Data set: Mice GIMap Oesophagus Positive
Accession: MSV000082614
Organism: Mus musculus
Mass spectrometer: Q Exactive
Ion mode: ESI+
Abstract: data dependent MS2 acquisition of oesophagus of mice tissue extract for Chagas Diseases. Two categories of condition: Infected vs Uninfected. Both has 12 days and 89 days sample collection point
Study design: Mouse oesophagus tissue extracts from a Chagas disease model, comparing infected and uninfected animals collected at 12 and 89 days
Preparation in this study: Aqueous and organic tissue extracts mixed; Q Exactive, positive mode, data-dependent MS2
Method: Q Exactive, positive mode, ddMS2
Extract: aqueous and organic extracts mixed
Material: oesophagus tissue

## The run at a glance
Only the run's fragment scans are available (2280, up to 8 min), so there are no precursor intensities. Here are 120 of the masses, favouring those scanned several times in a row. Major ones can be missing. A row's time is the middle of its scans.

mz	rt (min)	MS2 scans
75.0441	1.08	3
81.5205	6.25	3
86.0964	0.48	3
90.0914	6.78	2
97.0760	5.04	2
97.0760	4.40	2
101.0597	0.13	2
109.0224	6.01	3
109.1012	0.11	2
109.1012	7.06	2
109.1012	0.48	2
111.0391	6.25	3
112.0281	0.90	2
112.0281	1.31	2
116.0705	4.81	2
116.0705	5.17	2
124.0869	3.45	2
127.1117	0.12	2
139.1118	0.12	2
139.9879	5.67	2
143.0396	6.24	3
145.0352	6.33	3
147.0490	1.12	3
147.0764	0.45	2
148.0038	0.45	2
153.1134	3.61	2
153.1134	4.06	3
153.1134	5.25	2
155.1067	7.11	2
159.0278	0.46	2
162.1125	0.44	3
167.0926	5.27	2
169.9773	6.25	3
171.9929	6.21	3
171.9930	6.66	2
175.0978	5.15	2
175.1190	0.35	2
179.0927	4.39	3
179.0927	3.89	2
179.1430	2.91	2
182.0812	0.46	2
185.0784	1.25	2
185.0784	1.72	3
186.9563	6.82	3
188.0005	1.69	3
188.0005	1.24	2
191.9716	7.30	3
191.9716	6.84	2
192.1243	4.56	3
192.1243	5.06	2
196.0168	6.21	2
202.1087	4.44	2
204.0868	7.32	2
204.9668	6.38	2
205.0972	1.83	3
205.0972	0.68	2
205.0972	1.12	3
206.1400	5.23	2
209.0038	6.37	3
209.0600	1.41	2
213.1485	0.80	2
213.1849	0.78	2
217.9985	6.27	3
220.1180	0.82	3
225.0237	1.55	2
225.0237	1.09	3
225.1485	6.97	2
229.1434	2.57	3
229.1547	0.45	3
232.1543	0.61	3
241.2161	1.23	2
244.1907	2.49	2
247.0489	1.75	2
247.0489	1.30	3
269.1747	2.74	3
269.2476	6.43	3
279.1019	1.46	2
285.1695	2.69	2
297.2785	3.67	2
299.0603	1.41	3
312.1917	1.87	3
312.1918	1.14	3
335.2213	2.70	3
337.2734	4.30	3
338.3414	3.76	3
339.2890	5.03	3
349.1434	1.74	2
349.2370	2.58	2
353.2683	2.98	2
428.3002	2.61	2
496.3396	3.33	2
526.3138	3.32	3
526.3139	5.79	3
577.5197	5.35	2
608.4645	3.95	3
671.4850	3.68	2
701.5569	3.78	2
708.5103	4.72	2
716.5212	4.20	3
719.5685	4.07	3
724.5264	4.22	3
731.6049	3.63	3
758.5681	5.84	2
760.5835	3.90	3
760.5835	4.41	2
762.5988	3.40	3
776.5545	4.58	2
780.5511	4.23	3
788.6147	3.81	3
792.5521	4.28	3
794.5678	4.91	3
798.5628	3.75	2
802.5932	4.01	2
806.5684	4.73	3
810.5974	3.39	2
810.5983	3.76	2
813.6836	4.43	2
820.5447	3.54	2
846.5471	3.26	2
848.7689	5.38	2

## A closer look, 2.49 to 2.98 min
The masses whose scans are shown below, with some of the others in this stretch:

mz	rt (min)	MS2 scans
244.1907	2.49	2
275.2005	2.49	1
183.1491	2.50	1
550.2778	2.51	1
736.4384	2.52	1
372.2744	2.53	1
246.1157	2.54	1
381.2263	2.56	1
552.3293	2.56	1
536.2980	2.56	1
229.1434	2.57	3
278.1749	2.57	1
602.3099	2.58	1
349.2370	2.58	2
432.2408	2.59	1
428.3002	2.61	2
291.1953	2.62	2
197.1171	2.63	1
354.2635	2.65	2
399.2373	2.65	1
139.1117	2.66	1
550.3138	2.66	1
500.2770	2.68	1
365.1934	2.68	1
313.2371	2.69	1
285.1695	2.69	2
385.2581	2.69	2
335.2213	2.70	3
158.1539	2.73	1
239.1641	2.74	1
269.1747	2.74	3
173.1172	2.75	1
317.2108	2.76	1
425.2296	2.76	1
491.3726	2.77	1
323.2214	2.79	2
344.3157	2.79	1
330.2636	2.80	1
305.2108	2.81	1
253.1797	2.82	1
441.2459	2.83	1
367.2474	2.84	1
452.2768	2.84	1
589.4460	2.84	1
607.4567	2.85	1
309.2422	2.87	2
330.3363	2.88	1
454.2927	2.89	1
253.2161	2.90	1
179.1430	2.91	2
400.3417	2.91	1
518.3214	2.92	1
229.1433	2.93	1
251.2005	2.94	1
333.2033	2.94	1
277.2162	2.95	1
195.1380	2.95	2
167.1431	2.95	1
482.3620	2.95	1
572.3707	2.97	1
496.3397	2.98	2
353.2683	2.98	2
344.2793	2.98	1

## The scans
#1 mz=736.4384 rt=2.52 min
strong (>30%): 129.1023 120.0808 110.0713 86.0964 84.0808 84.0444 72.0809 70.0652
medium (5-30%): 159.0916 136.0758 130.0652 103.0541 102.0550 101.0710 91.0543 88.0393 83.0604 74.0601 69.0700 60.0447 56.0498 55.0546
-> Small ions: 86.0964 C5H12N+, 84.0808 C5H10N+, 84.0444 C4H6NO+, 72.0809 C4H10N+, 70.0652 C4H8N+. Possible markers: 86.0964 (leucine or isoleucine immonium), 84.0808 (lysine or pipecolate immonium), 84.0444 (glutamate or glutamine fragment). No formula scored well. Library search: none.

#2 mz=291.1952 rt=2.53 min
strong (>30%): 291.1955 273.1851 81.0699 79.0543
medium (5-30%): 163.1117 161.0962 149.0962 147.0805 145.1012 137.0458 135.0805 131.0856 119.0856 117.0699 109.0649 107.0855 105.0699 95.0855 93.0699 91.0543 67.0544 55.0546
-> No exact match. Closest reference: Prostaglandin A1, CCCCCC(O)C=CC1C=CC(=O)C1CCCCCCC(=O)O ([M+H-H2O]+ 319.2268), shifted by -28.0313 (-C2H4). Ion formula C18H27O3+. The formula is firmer than the structure.

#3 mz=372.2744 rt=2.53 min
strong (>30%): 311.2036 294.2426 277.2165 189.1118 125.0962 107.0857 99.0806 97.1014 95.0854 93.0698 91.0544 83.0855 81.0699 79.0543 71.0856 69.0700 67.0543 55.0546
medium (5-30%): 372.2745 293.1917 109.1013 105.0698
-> Peaks explained: 294.2426 C18H32NO2+, 277.2165 C18H29O2+, 71.0856 C5H11+, 55.0546 C4H7+. Likely formula C20H37NO5 ([M+H]+, ion C20H38NO5+).

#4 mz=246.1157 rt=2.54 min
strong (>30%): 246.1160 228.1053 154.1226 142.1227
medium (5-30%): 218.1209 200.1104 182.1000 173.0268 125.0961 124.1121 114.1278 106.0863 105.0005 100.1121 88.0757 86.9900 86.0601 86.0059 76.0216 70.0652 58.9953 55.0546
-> Ion formula C11H20NO3S+; adduct and structure open. Class: Carboxylic acids and derivatives.

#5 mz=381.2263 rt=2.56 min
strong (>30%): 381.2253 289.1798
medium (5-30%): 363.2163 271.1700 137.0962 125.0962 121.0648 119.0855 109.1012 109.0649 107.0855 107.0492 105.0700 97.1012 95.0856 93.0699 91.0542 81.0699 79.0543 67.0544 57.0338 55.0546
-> Fragment formulas: 289.1798 C18H25O3+, 79.0543 C6H7+, 67.0544 C5H7+. Ion formula probably C21H33O6+.

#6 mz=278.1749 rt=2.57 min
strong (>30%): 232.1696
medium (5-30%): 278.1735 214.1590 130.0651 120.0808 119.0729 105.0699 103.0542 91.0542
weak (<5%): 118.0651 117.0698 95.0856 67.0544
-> Likely formula C16H23NO3 ([M+H]+, ion C16H24NO3+). Class: Carboxylic acids and derivatives.
Candidates for C16H23NO3 [M+H]+, with the chance of each:
CCCCCC(=O)CNC(Cc1ccccc1)C(=O)O (in silico) (0.18)
something else (0.82)

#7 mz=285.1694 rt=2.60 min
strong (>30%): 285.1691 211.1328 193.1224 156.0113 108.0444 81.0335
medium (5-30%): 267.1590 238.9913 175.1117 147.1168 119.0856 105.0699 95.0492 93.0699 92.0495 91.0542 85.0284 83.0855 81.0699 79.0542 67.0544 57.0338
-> Mass differences fit H2O to 267.1590. Ion formula C15H25O5+; adduct and structure open.
Candidates for C15H24O5 [M+H]+, with the chance of each:
CCC=CCC1C(=O)CCC1CC(=O)OCC(O)CO (0.20)
O=C(CCCCCCCc1ccco1)OCC(O)CO (in silico) (0.15)
something else (0.65)

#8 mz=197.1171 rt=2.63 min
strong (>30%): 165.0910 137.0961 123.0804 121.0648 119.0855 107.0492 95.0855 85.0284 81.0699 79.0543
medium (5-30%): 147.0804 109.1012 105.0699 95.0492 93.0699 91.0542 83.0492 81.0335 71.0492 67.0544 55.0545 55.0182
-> Level 3: related to the [M+H]+ ion of Methyl jasmonate, CCC=CCC1C(=O)CCC1CC(=O)OC, with -C2H4 (-28.0313 Da). Ion C11H17O3+, neutral C11H16O3. The formula is firmer than the structure.

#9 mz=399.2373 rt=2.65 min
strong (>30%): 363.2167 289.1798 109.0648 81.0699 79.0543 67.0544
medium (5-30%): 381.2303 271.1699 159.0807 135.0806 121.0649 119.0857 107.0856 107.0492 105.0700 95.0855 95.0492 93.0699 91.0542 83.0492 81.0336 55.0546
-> Ion formula C21H35O7+; adduct and structure open.

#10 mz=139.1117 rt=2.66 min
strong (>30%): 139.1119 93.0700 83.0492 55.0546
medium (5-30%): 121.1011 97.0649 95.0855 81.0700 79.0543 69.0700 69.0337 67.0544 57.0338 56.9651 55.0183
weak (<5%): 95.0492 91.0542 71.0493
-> Fragments: 93.0700 C7H9+, 83.0492 C5H7O+, 55.0546 C4H7+. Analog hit: Perillaldehyde | C=C(C)C1CC=C(C=O)CC1 | [M+H]+ | delta -12.0000 | -C. Formula C9H14O, [M+H]+. The link is tentative.

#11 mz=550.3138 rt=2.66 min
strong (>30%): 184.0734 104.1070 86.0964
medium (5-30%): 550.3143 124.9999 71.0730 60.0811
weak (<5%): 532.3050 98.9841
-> Ion formula C26H49NO9P+; adduct and structure open. Class: Glycerophospholipids.

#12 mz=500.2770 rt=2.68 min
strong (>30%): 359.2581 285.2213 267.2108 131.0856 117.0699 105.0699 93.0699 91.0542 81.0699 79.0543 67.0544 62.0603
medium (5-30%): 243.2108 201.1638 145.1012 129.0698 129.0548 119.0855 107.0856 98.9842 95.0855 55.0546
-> Level 3: LPE 20:5 | C25H42NO7P | [M+H]+.

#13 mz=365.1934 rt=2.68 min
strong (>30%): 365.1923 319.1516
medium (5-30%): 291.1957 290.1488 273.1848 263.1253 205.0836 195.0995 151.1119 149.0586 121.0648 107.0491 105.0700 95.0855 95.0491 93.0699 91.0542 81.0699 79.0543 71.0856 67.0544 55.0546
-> Likely formula C18H30O6 ([M+Na]+, ion C18H30NaO6+).

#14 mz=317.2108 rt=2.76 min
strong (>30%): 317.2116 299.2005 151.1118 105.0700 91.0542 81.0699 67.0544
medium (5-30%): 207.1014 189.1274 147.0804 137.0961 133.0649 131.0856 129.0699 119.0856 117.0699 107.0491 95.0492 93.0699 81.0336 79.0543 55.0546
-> Ion formula C20H29O3+; adduct and structure open.

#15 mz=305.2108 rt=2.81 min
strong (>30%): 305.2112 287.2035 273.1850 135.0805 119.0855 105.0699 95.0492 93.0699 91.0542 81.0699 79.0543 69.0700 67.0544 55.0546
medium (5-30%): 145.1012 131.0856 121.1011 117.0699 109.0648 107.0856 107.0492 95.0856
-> Mass differences fit CH4O to 273.1850. Assigned ions: 273.1850 C18H25O2+, 95.0492 C6H7O+, 81.0699 C6H9+, 67.0544 C5H7+. Ion formula C19H29O3+; adduct and structure open.

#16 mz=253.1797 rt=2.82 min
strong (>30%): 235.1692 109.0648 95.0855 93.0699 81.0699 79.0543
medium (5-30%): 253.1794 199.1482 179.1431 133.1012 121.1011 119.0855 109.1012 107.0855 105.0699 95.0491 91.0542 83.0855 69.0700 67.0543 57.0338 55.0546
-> Fragment formulas: 235.1692 C15H23O2+, 109.0648 C7H9O+, 81.0699 C6H9+. Ion formula C15H25O3+; adduct and structure open.

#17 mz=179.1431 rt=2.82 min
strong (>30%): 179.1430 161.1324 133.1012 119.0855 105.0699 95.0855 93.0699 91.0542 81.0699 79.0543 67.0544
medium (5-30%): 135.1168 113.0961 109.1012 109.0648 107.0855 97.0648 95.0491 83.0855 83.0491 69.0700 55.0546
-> Fragment formulas: 95.0855 C7H11+, 91.0542 C7H7+, 81.0699 C6H9+, 67.0544 C5H7+. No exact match. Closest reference: FA 18:2 ([M+H-H2O]+ 263.2369), shifted by -84.0939 (-C6H12). Ion formula C12H19O+.

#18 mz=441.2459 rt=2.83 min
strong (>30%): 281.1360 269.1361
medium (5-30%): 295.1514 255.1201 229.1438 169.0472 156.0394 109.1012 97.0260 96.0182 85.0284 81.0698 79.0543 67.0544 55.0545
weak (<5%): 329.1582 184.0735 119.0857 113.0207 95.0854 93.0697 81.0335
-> Assigned ions: 281.1360 C13H22NaO5+, 269.1361 C12H22NaO5+. Likely formula C21H38O8 ([M+Na]+, ion C21H38NaO8+).

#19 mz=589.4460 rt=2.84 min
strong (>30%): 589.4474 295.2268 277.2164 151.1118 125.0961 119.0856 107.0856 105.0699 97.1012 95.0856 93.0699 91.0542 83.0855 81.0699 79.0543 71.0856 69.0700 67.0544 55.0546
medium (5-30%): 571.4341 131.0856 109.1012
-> Assigned product ions: 277.2164 C18H29O2+, 67.0544 C5H7+. Ion formula C36H61O6+; adduct and structure open.

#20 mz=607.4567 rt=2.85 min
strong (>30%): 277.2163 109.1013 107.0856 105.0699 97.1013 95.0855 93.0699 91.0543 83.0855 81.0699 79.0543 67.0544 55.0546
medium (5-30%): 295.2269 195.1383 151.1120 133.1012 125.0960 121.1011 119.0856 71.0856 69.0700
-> Ion formula C36H63O7+; adduct and structure open. This ion alone may not settle the call.

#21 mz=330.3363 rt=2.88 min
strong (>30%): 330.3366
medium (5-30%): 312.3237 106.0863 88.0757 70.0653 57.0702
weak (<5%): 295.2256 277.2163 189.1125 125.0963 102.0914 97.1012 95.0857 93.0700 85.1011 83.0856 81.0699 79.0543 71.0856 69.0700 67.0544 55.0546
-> Fragments: 71.0856 C5H11+, 57.0702 C4H9+. Ion formula C20H44NO2+; adduct and structure open.

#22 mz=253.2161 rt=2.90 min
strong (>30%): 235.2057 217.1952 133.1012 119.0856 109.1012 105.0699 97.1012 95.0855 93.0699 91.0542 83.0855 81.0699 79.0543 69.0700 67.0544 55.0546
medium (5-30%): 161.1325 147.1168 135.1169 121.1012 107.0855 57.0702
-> Ion formula C16H29O2+; adduct and structure open. Class: Fatty Acyls.

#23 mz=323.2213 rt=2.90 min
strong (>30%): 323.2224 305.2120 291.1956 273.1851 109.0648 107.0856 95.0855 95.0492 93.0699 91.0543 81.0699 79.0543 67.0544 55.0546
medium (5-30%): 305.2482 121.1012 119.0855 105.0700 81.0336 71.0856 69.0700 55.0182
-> Level 3: related to FA 18:3;O, with +CO (+27.9949 Da). So [M+H]+ of C19H30O4. The link is tentative.

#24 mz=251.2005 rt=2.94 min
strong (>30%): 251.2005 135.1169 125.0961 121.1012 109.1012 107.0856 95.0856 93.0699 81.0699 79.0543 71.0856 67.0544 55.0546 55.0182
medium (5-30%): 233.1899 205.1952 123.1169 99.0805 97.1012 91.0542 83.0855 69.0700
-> Fragment formulas: 125.0961 C8H13O+, 95.0856 C7H11+, 93.0699 C7H9+, 81.0699 C6H9+, 67.0544 C5H7+, 55.0182 C3H3O+. Ion formula C16H27O2+; adduct and structure open. Class: Fatty Acyls.

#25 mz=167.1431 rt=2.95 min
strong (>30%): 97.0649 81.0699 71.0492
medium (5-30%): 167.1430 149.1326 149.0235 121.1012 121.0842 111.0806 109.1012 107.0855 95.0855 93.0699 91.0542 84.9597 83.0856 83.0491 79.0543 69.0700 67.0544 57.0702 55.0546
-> Peaks explained: 97.0649 C6H9O+, 81.0699 C6H9+, 71.0492 C4H7O+. Likely formula C11H18O ([M+H]+, ion C11H19O+).
Candidates for C11H18O [M+H]+, with the chance of each:
undeca-1,3,5-trien-1-ol, CCCCCC=CC=CC=CO (0.18)
undec-1-yn-5-one, C#CCCC(=O)CCCCCC (0.08)
undeca-3,5-dien-2-one, CCCCCC=CC=CC(C)=O (0.08)
something else (0.66)

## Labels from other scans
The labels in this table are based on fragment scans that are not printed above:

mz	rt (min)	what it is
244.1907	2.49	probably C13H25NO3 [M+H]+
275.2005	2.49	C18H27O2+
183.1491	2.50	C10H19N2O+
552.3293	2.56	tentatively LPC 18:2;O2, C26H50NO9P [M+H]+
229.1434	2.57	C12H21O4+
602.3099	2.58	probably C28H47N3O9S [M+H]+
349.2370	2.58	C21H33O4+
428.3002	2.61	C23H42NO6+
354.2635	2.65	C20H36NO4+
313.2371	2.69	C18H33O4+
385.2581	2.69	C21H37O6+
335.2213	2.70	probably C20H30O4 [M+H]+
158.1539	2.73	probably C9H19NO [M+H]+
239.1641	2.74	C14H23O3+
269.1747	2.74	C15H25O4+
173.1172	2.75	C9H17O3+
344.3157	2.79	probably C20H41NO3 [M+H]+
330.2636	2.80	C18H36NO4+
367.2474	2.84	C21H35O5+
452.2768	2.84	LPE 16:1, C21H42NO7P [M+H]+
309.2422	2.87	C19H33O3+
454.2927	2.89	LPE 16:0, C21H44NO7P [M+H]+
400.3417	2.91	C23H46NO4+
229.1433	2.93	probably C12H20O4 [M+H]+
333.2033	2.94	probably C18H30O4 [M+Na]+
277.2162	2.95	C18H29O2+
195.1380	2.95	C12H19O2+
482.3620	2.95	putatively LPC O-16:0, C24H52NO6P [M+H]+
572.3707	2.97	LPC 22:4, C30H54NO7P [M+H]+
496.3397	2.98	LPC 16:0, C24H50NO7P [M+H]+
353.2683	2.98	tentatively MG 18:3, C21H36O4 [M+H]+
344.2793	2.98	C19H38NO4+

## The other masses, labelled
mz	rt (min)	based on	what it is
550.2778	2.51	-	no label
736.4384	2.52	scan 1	no label
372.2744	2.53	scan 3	probably C20H37NO5 [M+H]+
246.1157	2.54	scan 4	C11H20NO3S+
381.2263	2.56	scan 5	tentatively C21H33O6+
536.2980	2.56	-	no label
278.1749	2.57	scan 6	probably C16H23NO3 [M+H]+
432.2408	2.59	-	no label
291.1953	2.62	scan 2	C18H27O3+
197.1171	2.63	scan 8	probably C11H16O3 [M+H]+
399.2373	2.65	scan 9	C21H35O7+
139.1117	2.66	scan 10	probably C9H14O [M+H]+
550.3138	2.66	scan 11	C26H49NO9P+
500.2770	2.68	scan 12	LPE 20:5, C25H42NO7P [M+H]+
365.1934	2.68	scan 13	probably C18H30O6 [M+Na]+
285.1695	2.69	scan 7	C15H25O5+
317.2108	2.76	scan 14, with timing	probably [M+H-H2O]+ of the molecule that gives 335.2213 (C20H30O4)
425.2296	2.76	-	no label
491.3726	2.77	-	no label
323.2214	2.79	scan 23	probably C19H30O4 [M+H]+
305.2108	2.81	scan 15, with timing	probably [M+H-H2O]+ of the molecule that gives 323.2214 (C19H30O4)
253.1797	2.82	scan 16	C15H25O3+
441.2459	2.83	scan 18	probably C21H38O8 [M+Na]+
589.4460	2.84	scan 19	C36H61O6+
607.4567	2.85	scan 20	probably C36H63O7+
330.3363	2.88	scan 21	C20H44NO2+
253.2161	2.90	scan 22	C16H29O2+
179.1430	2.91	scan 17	C12H19O+
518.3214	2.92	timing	probably [M+Na]+ of the molecule that gives 496.3397 (LPC 16:0)
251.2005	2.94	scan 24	C16H27O2+
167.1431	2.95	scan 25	probably C11H18O [M+H]+

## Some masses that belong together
- At 2.70 min, 2 masses probably come from one molecule, C20H30O4: 335.2213 [M+H]+ and 317.2108 [M+H-H2O]+.
- At 2.79 min, 2 masses probably come from one molecule, C19H30O4: 323.2214 [M+H]+ and 305.2108 [M+H-H2O]+.
- At 2.98 min, 2 masses probably come from one molecule, LPC 16:0 (C24H50NO7P): 496.3397 [M+H]+ and 518.3214 [M+Na]+.